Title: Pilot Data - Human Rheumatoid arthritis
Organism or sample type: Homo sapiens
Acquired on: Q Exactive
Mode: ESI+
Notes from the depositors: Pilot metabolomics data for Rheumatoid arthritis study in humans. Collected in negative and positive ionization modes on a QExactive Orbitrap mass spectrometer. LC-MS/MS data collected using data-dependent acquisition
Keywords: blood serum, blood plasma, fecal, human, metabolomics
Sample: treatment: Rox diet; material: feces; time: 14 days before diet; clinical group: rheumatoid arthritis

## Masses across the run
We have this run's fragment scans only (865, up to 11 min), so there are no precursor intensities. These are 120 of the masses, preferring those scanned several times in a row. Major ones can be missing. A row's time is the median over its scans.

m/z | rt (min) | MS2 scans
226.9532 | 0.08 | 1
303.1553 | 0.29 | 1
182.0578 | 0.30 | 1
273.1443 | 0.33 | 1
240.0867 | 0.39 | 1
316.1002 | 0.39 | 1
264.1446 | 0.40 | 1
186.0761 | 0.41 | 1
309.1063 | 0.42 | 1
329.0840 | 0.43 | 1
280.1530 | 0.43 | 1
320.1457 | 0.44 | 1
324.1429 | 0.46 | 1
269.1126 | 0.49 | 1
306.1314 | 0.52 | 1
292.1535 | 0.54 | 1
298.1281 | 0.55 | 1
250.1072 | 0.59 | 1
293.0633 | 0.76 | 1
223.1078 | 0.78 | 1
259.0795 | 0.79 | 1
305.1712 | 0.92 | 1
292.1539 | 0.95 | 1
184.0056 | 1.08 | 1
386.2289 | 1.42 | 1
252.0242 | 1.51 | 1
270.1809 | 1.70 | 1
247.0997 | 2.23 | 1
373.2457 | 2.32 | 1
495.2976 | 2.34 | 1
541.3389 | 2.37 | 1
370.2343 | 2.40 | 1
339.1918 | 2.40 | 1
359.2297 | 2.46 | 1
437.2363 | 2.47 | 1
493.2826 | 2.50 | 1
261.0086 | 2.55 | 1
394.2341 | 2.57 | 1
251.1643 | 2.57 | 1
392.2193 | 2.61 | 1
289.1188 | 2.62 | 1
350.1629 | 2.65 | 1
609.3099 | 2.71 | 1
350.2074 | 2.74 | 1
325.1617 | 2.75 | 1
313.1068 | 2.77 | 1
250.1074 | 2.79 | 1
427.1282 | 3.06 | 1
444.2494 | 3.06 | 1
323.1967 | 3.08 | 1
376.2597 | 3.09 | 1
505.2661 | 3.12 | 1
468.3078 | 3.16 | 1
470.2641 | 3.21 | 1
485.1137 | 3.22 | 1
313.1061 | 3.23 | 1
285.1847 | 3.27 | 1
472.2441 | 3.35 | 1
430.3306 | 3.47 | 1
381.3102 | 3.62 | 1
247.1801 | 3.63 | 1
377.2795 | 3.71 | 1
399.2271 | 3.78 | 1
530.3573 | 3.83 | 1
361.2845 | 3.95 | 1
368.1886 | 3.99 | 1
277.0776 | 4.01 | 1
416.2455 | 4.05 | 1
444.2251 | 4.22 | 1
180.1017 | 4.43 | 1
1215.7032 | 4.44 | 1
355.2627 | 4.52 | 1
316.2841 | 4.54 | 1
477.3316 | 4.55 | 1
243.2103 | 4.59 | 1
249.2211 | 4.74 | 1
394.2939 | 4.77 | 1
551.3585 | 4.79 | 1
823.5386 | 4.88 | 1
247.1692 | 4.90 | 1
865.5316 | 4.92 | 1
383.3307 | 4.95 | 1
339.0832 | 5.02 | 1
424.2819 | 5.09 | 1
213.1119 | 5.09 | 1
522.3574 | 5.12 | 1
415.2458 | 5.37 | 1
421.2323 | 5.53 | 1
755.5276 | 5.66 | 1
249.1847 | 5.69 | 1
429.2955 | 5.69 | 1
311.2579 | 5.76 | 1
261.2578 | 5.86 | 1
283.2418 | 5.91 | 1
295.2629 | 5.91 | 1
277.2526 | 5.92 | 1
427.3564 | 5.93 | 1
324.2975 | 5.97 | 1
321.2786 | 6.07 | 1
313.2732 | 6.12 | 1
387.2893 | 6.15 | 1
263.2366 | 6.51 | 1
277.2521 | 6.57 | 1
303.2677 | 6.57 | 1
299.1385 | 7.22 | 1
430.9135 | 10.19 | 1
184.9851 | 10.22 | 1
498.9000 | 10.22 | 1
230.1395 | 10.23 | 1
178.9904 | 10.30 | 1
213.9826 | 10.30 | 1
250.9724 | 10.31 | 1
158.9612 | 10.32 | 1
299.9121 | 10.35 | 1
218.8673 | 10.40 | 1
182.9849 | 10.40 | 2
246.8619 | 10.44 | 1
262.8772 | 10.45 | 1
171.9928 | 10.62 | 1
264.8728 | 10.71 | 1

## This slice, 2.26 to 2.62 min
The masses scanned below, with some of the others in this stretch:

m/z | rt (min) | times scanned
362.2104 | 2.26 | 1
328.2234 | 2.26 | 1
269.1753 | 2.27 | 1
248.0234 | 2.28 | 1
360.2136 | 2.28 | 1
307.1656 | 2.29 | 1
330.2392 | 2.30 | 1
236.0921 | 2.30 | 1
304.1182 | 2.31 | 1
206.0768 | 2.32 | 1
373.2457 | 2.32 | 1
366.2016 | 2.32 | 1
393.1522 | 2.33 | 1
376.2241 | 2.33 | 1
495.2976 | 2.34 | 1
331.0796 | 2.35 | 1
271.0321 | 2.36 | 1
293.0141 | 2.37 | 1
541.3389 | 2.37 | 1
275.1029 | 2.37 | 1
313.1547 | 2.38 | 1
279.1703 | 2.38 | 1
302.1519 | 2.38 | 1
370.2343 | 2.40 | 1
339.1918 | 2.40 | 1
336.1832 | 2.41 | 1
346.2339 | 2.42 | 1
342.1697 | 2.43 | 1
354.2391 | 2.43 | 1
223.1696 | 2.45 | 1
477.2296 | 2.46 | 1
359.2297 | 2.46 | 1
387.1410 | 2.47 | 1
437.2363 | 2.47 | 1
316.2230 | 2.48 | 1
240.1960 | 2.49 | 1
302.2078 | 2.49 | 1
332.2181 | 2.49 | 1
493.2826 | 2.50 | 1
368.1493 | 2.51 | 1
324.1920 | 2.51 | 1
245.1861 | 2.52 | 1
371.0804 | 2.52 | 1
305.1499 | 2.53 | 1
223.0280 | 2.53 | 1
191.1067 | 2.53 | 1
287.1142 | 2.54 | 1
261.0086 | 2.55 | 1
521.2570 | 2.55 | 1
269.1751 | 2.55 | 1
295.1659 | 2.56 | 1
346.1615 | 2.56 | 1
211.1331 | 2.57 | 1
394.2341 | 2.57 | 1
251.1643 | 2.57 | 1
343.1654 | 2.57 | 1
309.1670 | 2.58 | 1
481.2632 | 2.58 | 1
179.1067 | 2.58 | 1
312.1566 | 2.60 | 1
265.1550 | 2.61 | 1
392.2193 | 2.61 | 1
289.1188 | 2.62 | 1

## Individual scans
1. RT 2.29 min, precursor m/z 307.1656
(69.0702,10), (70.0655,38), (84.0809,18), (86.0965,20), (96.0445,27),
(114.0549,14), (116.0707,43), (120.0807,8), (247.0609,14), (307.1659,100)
Peaks explained: 116.0707 C5H10NO2+, 70.0655 C4H8N+. Composition C16H23N2O4+; not identified further. (p = 0.94) Likely class: Carboxylic acids and derivatives.

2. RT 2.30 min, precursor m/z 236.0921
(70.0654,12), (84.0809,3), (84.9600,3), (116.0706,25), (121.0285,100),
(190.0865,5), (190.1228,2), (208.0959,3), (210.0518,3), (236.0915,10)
Likely formula C12H13NO4 ([M+H]+, ion C12H14NO4+). (p = 0.97)

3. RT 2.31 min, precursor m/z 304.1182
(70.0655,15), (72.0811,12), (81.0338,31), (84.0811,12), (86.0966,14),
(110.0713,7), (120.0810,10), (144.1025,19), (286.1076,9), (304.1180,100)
Mass differences fit H2O to 286.1076. Assigned ions: 81.0338 C5H5O+, 70.0655 C4H8N+. Ion formula probably C16H18NO5+. (p = 0.59)

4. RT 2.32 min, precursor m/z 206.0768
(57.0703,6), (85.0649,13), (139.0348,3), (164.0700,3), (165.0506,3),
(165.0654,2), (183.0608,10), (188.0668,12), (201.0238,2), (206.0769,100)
Mass differences fit H2O to 188.0668.

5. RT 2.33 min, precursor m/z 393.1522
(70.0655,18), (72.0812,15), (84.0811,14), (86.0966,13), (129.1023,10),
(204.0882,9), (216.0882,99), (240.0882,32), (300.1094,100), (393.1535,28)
[M+H]+ of C16H20N6O6; best candidate, uncertain: COC(=O)NC(C(=O)OC)C(O)Cc1c(C)nc2n(C)c3nc[nH]c3c(=O)n12. (p = 0.65). Likely class: Carboxylic acids and derivatives.
Chance of each structure for C16H20N6O6 [M+H]+:
- COC(=O)NC(C(=O)OC)C(O)Cc1c(C)nc2n(C)c3nc[nH]c3c(=O)n12 65%
- not listed 35%

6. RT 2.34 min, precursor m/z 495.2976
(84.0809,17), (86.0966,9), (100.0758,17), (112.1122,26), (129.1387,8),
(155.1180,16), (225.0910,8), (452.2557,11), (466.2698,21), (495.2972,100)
Assigned product ions: 466.2698 C27H36N3O4+, 112.1122 C7H14N+, 100.0758 C5H10NO+, 84.0809 C5H10N+. Likely formula C28H38N4O4 ([M+H]+, ion C28H39N4O4+). (p = 0.94).
Chance of each structure for C28H38N4O4 [M+H]+:
- O=C1CC2NCCCNCCCCN(CCCN1)C(=O)CCc1ccc(O)c(c1)Oc1ccc2cc1 (in silico) 17%
- O=C1CC2NCCCNCCCCN(CCCN1)C(=O)C(Cc1ccc(O)cc1)c1cc2ccc1O (in silico) 3%
- not listed 80%

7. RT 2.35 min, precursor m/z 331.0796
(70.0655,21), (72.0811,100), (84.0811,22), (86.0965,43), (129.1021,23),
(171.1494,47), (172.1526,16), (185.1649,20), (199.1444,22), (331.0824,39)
Small ions: 129.1021 C6H13N2O+, 86.0965 C5H12N+, 84.0811 C5H10N+, 72.0811 C4H10N+, 70.0655 C4H8N+.

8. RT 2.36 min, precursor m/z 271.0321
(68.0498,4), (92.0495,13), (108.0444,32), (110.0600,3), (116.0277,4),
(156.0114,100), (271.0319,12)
C9H10N4O2S2, seen as [M+H]+. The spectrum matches sulfamethizole, Cc1nnc(NS(=O)(=O)c2ccc(N)cc2)s1 (MSI level 2).

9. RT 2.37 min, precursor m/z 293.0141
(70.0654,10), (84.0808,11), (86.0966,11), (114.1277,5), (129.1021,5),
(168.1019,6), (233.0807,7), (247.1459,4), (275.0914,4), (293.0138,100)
Comes out with scan 8, and the two masses fit one molecule, C9H10N4O2S2, as [M+H]+ there and [M+Na]+ here. That would make the ion C9H10N4NaO2S2+.

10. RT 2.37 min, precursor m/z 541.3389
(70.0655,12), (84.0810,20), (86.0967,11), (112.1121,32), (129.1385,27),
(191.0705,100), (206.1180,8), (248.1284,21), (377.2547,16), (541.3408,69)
Peaks explained: 377.2547 C20H33N4O3+, 248.1284 C14H18NO3+, 191.0705 C11H11O3+, 129.1385 C7H17N2+, 112.1121 C7H14N+, 84.0810 C5H10N+. Likely formula C30H44N4O5 ([M+H]+, ion C30H45N4O5+). (p = 0.88)

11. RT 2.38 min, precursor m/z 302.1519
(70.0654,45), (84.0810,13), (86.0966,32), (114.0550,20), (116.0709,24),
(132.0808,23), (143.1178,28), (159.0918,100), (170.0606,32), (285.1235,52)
Small ions: 159.0918 C10H11N2+, 143.1178 C7H15N2O+, 116.0709 C5H10NO2+, 86.0966 C5H12N+, 70.0654 C4H8N+.

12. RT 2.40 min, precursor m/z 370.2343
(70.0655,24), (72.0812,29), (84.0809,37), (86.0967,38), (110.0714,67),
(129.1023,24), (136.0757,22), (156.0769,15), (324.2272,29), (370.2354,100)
Ion formula probably C18H32N3O5+. A better scan would help confirm this. (p = 0.80)

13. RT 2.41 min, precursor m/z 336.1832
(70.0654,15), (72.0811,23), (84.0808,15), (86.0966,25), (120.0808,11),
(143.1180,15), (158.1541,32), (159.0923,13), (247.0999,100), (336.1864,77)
Small ions: 158.1541 C9H20NO+, 143.1180 C7H15N2O+, 86.0966 C5H12N+, 72.0811 C4H10N+, 70.0654 C4H8N+. Ranked ion formulas (unconfirmed): C18H27ClN3O+, score 0.15; C15H30NO5S+, score 0.14. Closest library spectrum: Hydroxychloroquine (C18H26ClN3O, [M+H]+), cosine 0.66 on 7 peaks; too weak to name it.

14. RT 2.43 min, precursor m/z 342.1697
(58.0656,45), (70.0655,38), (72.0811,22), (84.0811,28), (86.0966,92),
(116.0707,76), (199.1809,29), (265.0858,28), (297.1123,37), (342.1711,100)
Mass differences fit C2H7N to 297.1123. Likely formula C20H24NO4 ([M]+, ion C20H24NO4+). (p = 0.84).
Chance of each structure:
- Magnoflorine, COc1cc2c3c(c1[O-])-c1c(ccc(OC)c1O)CC3[N+](C)(C)CC2 as [M]+ 11%
- COc1cc2c(cc1O)CC1c3c(cc(O)c(OC)c3-2)CC[N+]1(C)C as [M]+ 7%
- CCN1CCc2cc(OC)c(O)c3c2C1Cc1cc(O)c(OC)cc1-3 as [M+H]+ 6%
- COc1ccc2c(c1O)-c1c(OC)c(O)cc3c1C(C2)[N+](C)(C)CC3 as [M]+ 5%
- COc1cc2c3c(c1O)-c1c(ccc(O)c1OC)CC3[N+](C)(C)CC2 as [M]+ 4%
- not listed 67%

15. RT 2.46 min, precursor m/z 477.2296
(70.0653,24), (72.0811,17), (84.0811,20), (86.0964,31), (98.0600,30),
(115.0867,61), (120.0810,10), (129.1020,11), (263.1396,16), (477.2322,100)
Small ions: 115.0867 C5H11N2O+, 98.0600 C5H8NO+, 86.0964 C5H12N+, 84.0811 C5H10N+, 70.0653 C4H8N+.

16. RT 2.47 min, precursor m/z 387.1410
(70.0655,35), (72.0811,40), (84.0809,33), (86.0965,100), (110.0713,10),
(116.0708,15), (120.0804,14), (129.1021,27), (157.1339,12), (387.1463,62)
Small ions: 129.1021 C6H13N2O+, 86.0965 C5H12N+, 84.0809 C5H10N+, 72.0811 C4H10N+, 70.0655 C4H8N+. Ranked ion formulas (unconfirmed): C17H19N6O5+, score 0.46.

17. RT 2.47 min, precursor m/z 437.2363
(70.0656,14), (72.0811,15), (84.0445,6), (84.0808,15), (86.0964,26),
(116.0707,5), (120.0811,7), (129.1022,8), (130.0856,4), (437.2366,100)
Small ions: 129.1022 C6H13N2O+, 86.0964 C5H12N+, 84.0808 C5H10N+, 72.0811 C4H10N+, 70.0656 C4H8N+. Ranked ion formulas (unconfirmed): C25H33N4OS+, score 0.16.

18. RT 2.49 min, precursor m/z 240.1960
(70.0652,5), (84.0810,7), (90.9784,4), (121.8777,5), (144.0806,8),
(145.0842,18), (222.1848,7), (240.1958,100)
Mass differences fit H2O to 222.1848. Ion formula probably C14H26NO2+. This ion alone may not settle the call.

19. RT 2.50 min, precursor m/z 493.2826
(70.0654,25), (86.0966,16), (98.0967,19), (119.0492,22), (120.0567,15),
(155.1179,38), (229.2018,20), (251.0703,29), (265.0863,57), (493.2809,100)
Fragments: 265.0863 C17H13O3+, 155.1179 C8H15N2O+. Ion formula probably C28H37N4O4+. (p = 0.55).
Chance of each structure for C28H36N4O4 [M+H]+:
- O=C1C2c3cc(ccc3OC2c2ccc(O)cc2)C2CC(O)=NCCCN1CCCCNCCCN2 18%
- O=C1CC2NCCCNCCCCN(CCCN1)C(=O)C=Cc1ccc(O)c(c1)Oc1ccc2cc1 14%
- O=C1CC2NCCCNCCCCN(CCCN1)C(=O)C1c3c(cccc32)OC1c1ccc(O)cc1 4%
- not listed 64%

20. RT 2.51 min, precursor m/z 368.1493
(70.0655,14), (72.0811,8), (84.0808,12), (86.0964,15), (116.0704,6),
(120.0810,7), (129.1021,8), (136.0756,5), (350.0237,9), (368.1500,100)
Small ions: 129.1021 C6H13N2O+, 86.0964 C5H12N+, 84.0808 C5H10N+, 72.0811 C4H10N+, 70.0655 C4H8N+.

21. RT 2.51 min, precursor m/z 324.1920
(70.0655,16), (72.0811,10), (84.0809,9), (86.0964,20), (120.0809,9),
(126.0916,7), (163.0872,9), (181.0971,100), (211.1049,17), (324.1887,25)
Small ions: 120.0809 C8H10N+, 86.0964 C5H12N+, 84.0809 C5H10N+, 72.0811 C4H10N+, 70.0655 C4H8N+. Ranked ion formulas (unconfirmed): C16H26N3O4+, score 0.37.

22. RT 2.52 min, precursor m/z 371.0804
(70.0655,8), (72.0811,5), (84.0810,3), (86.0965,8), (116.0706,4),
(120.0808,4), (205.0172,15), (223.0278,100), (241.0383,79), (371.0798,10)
Likely metal adduct ion. (p = 0.79)

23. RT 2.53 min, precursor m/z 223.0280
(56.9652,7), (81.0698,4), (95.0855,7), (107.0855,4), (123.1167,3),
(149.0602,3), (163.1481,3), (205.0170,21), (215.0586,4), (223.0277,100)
Mass differences fit H2O to 205.0170. Small ions: 81.0698 C6H9+.

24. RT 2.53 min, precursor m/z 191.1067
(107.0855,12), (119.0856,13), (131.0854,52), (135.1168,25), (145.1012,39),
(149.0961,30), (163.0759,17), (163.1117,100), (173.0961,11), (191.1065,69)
Composition C12H15O2+; not identified further. May be an in-source fragment. (p = 1.00)

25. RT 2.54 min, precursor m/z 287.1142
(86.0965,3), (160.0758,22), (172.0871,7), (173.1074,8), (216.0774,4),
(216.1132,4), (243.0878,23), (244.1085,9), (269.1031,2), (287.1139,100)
Mass differences fit H2O to 269.1031, HNCO to 244.1085. Fragment formulas: 244.1085 C13H14N3O2+, 243.0878 C12H11N4O2+, 160.0758 C10H10NO+. [M+H]+ of C14H14N4O3; best candidate, uncertain: 10-(2-hydroxyethyl)-7,8-dimethylbenzo[g]pteridine-2,4-dione, Cc1cc2nc3c(=O)[nH]c(=O)nc-3n(CCO)c2cc1C. (p = 0.60).
Chance of each structure for C14H14N4O3 [M+H]+:
- 10-(2-hydroxyethyl)-7,8-dimethylbenzo[g]pteridine-2,4-dione, Cc1cc2nc3c(=O)[nH]c(=O)nc-3n(CCO)c2cc1C 60%
- not listed 40%

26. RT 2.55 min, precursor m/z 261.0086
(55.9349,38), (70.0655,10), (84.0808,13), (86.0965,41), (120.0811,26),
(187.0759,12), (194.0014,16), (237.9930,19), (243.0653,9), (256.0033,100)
Probably not a sample metabolite as such: iron adduct ion, FeC11H11NO3+. (p = 0.62)

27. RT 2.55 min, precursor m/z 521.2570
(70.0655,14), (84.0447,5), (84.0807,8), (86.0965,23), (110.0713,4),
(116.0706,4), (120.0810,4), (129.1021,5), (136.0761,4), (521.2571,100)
Small ions: 129.1021 C6H13N2O+, 86.0965 C5H12N+, 84.0807 C5H10N+, 84.0447 C4H6NO+, 70.0655 C4H8N+.

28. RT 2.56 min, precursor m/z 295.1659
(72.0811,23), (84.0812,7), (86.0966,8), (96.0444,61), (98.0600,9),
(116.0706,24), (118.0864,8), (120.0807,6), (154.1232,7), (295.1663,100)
Composition C15H23N2O4+; not identified further. (p = 0.99) Likely class: Carboxylic acids and derivatives.

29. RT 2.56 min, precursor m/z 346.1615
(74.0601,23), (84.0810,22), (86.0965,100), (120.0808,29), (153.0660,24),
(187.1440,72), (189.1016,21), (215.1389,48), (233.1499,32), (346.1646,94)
Small ions: 153.0660 C7H9N2O2+, 120.0808 C8H10N+, 86.0965 C5H12N+, 84.0810 C5H10N+, 74.0601 C3H8NO+. Ranked ion formulas (unconfirmed): C14H24N3O7+, score 0.13.

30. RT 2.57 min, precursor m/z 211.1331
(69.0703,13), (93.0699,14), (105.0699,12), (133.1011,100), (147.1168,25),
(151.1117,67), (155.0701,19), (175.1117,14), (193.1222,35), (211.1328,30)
Neutral formula C12H18O3 ([M+H]+); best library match Jasmonic acid, SMILES C(=CCC)CC1C(=O)CCC1CC(=O)O. Class: Lipids and lipid-like molecules / Fatty Acyls.

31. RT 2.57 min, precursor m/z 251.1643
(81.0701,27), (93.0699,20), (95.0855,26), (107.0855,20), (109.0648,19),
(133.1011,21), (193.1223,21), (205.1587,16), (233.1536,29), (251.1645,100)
Composition C15H23O3+; not identified further. (p = 1.00)

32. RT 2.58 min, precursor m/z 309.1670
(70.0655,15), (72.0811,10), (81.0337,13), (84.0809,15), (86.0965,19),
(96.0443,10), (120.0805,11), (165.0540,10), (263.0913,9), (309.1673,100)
Small ions: 120.0805 C8H10N+, 86.0965 C5H12N+, 84.0809 C5H10N+, 81.0337 C5H5O+, 70.0655 C4H8N+.

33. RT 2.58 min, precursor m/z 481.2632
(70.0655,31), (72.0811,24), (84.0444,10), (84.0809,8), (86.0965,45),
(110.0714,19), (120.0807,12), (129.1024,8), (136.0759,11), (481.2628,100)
Small ions: 120.0807 C8H10N+, 110.0714 C5H8N3+, 86.0965 C5H12N+, 72.0811 C4H10N+, 70.0655 C4H8N+. Ranked ion formulas (unconfirmed): C27H37N4O2S+, score 0.22.

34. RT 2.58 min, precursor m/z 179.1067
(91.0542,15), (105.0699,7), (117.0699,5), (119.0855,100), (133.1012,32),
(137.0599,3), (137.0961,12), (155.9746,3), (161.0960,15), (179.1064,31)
Peaks explained: 133.1012 C10H13+, 119.0855 C9H11+. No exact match. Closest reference: 3-hydroxy-4,6-nonadienoic acid, CCC=CC=CC(O)CC(=O)O ([M+H-H2O]+ 153.0910), shifted by +26.0157 (+C2H2). That gives C11H15O2+. Suggests C2H2 more (two carbons and a double bond). The formula is firmer than the structure.

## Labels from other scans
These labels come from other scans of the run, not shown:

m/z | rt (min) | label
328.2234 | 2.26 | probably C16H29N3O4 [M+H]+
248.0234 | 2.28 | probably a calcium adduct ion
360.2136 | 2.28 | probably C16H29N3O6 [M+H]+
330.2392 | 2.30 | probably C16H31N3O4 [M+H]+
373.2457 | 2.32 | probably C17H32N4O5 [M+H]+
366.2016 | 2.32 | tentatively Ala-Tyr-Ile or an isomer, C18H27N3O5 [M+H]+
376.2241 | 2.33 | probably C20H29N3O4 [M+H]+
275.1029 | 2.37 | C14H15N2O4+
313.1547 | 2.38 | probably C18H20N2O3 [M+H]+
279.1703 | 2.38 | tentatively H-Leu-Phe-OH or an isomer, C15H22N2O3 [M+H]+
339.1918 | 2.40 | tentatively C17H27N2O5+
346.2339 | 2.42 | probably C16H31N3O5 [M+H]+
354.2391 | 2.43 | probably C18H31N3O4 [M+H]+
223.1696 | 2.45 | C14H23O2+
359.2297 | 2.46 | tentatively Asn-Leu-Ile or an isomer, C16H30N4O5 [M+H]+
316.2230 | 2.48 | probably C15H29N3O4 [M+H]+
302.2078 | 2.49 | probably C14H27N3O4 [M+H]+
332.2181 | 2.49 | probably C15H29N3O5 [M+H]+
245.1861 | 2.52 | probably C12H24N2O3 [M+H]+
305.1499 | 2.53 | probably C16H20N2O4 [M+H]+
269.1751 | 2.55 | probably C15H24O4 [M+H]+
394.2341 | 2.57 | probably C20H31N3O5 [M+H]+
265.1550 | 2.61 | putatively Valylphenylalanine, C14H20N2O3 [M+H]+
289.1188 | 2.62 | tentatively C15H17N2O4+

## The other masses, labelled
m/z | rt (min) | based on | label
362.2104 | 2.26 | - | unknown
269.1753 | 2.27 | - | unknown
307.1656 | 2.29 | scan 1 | C16H23N2O4+
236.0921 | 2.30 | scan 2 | probably C12H13NO4 [M+H]+
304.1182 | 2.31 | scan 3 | tentatively C16H18NO5+
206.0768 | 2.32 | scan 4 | unknown
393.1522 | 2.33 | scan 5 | tentatively COC(=O)NC(C(=O)OC)C(O)Cc1c(C)nc2n(C)c3nc[nH]c3c(=O)n12, C16H20N6O6 [M+H]+
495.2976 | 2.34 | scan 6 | probably C28H38N4O4 [M+H]+
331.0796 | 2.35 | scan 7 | unknown
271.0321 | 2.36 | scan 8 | putatively sulfamethizole, C9H10N4O2S2 [M+H]+, often an added standard
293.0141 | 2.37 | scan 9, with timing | probably [M+Na]+ of the molecule that gives 271.0321 (putatively sulfamethizole), often an added standard
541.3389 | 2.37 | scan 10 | probably C30H44N4O5 [M+H]+
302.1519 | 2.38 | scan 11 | unknown
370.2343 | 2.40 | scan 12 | tentatively C18H32N3O5+
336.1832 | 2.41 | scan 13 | unknown
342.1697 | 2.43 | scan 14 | probably C20H24NO4 [M]+
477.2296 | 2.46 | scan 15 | unknown
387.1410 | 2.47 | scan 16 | unknown
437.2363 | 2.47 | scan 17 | unknown
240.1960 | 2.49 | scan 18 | tentatively C14H26NO2+
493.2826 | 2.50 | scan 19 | tentatively C28H37N4O4+
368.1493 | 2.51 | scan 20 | unknown
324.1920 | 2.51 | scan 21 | unknown
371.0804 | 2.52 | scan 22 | probably a metal adduct ion
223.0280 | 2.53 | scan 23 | unknown
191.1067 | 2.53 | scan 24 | C12H15O2+
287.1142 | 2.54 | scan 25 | tentatively 10-(2-hydroxyethyl)-7,8-dimethylbenzo[g]pteridine-2,4-dione, C14H14N4O3 [M+H]+
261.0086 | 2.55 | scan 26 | probably an iron adduct ion
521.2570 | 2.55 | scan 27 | unknown
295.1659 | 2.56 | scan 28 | C15H23N2O4+
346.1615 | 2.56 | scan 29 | unknown
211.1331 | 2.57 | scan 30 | putatively Jasmonic acid, C12H18O3 [M+H]+
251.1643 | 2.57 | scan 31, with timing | probably [M+H-H2O]+ of the molecule that gives 269.1751 (C15H24O4)
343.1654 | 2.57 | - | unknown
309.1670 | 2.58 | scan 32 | unknown
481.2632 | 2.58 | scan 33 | unknown
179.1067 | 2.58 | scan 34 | C11H15O2+
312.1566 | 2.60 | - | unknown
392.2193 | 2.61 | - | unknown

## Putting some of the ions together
- At 2.36 min, 2 masses probably come from one molecule, putatively sulfamethizole (C9H10N4O2S2), often an added standard: 271.0321 [M+H]+ and 293.0141 [M+Na]+.
- At 2.55 min, 2 masses probably come from one molecule, C15H24O4: 269.1751 [M+H]+ and 251.1643 [M+H-H2O]+.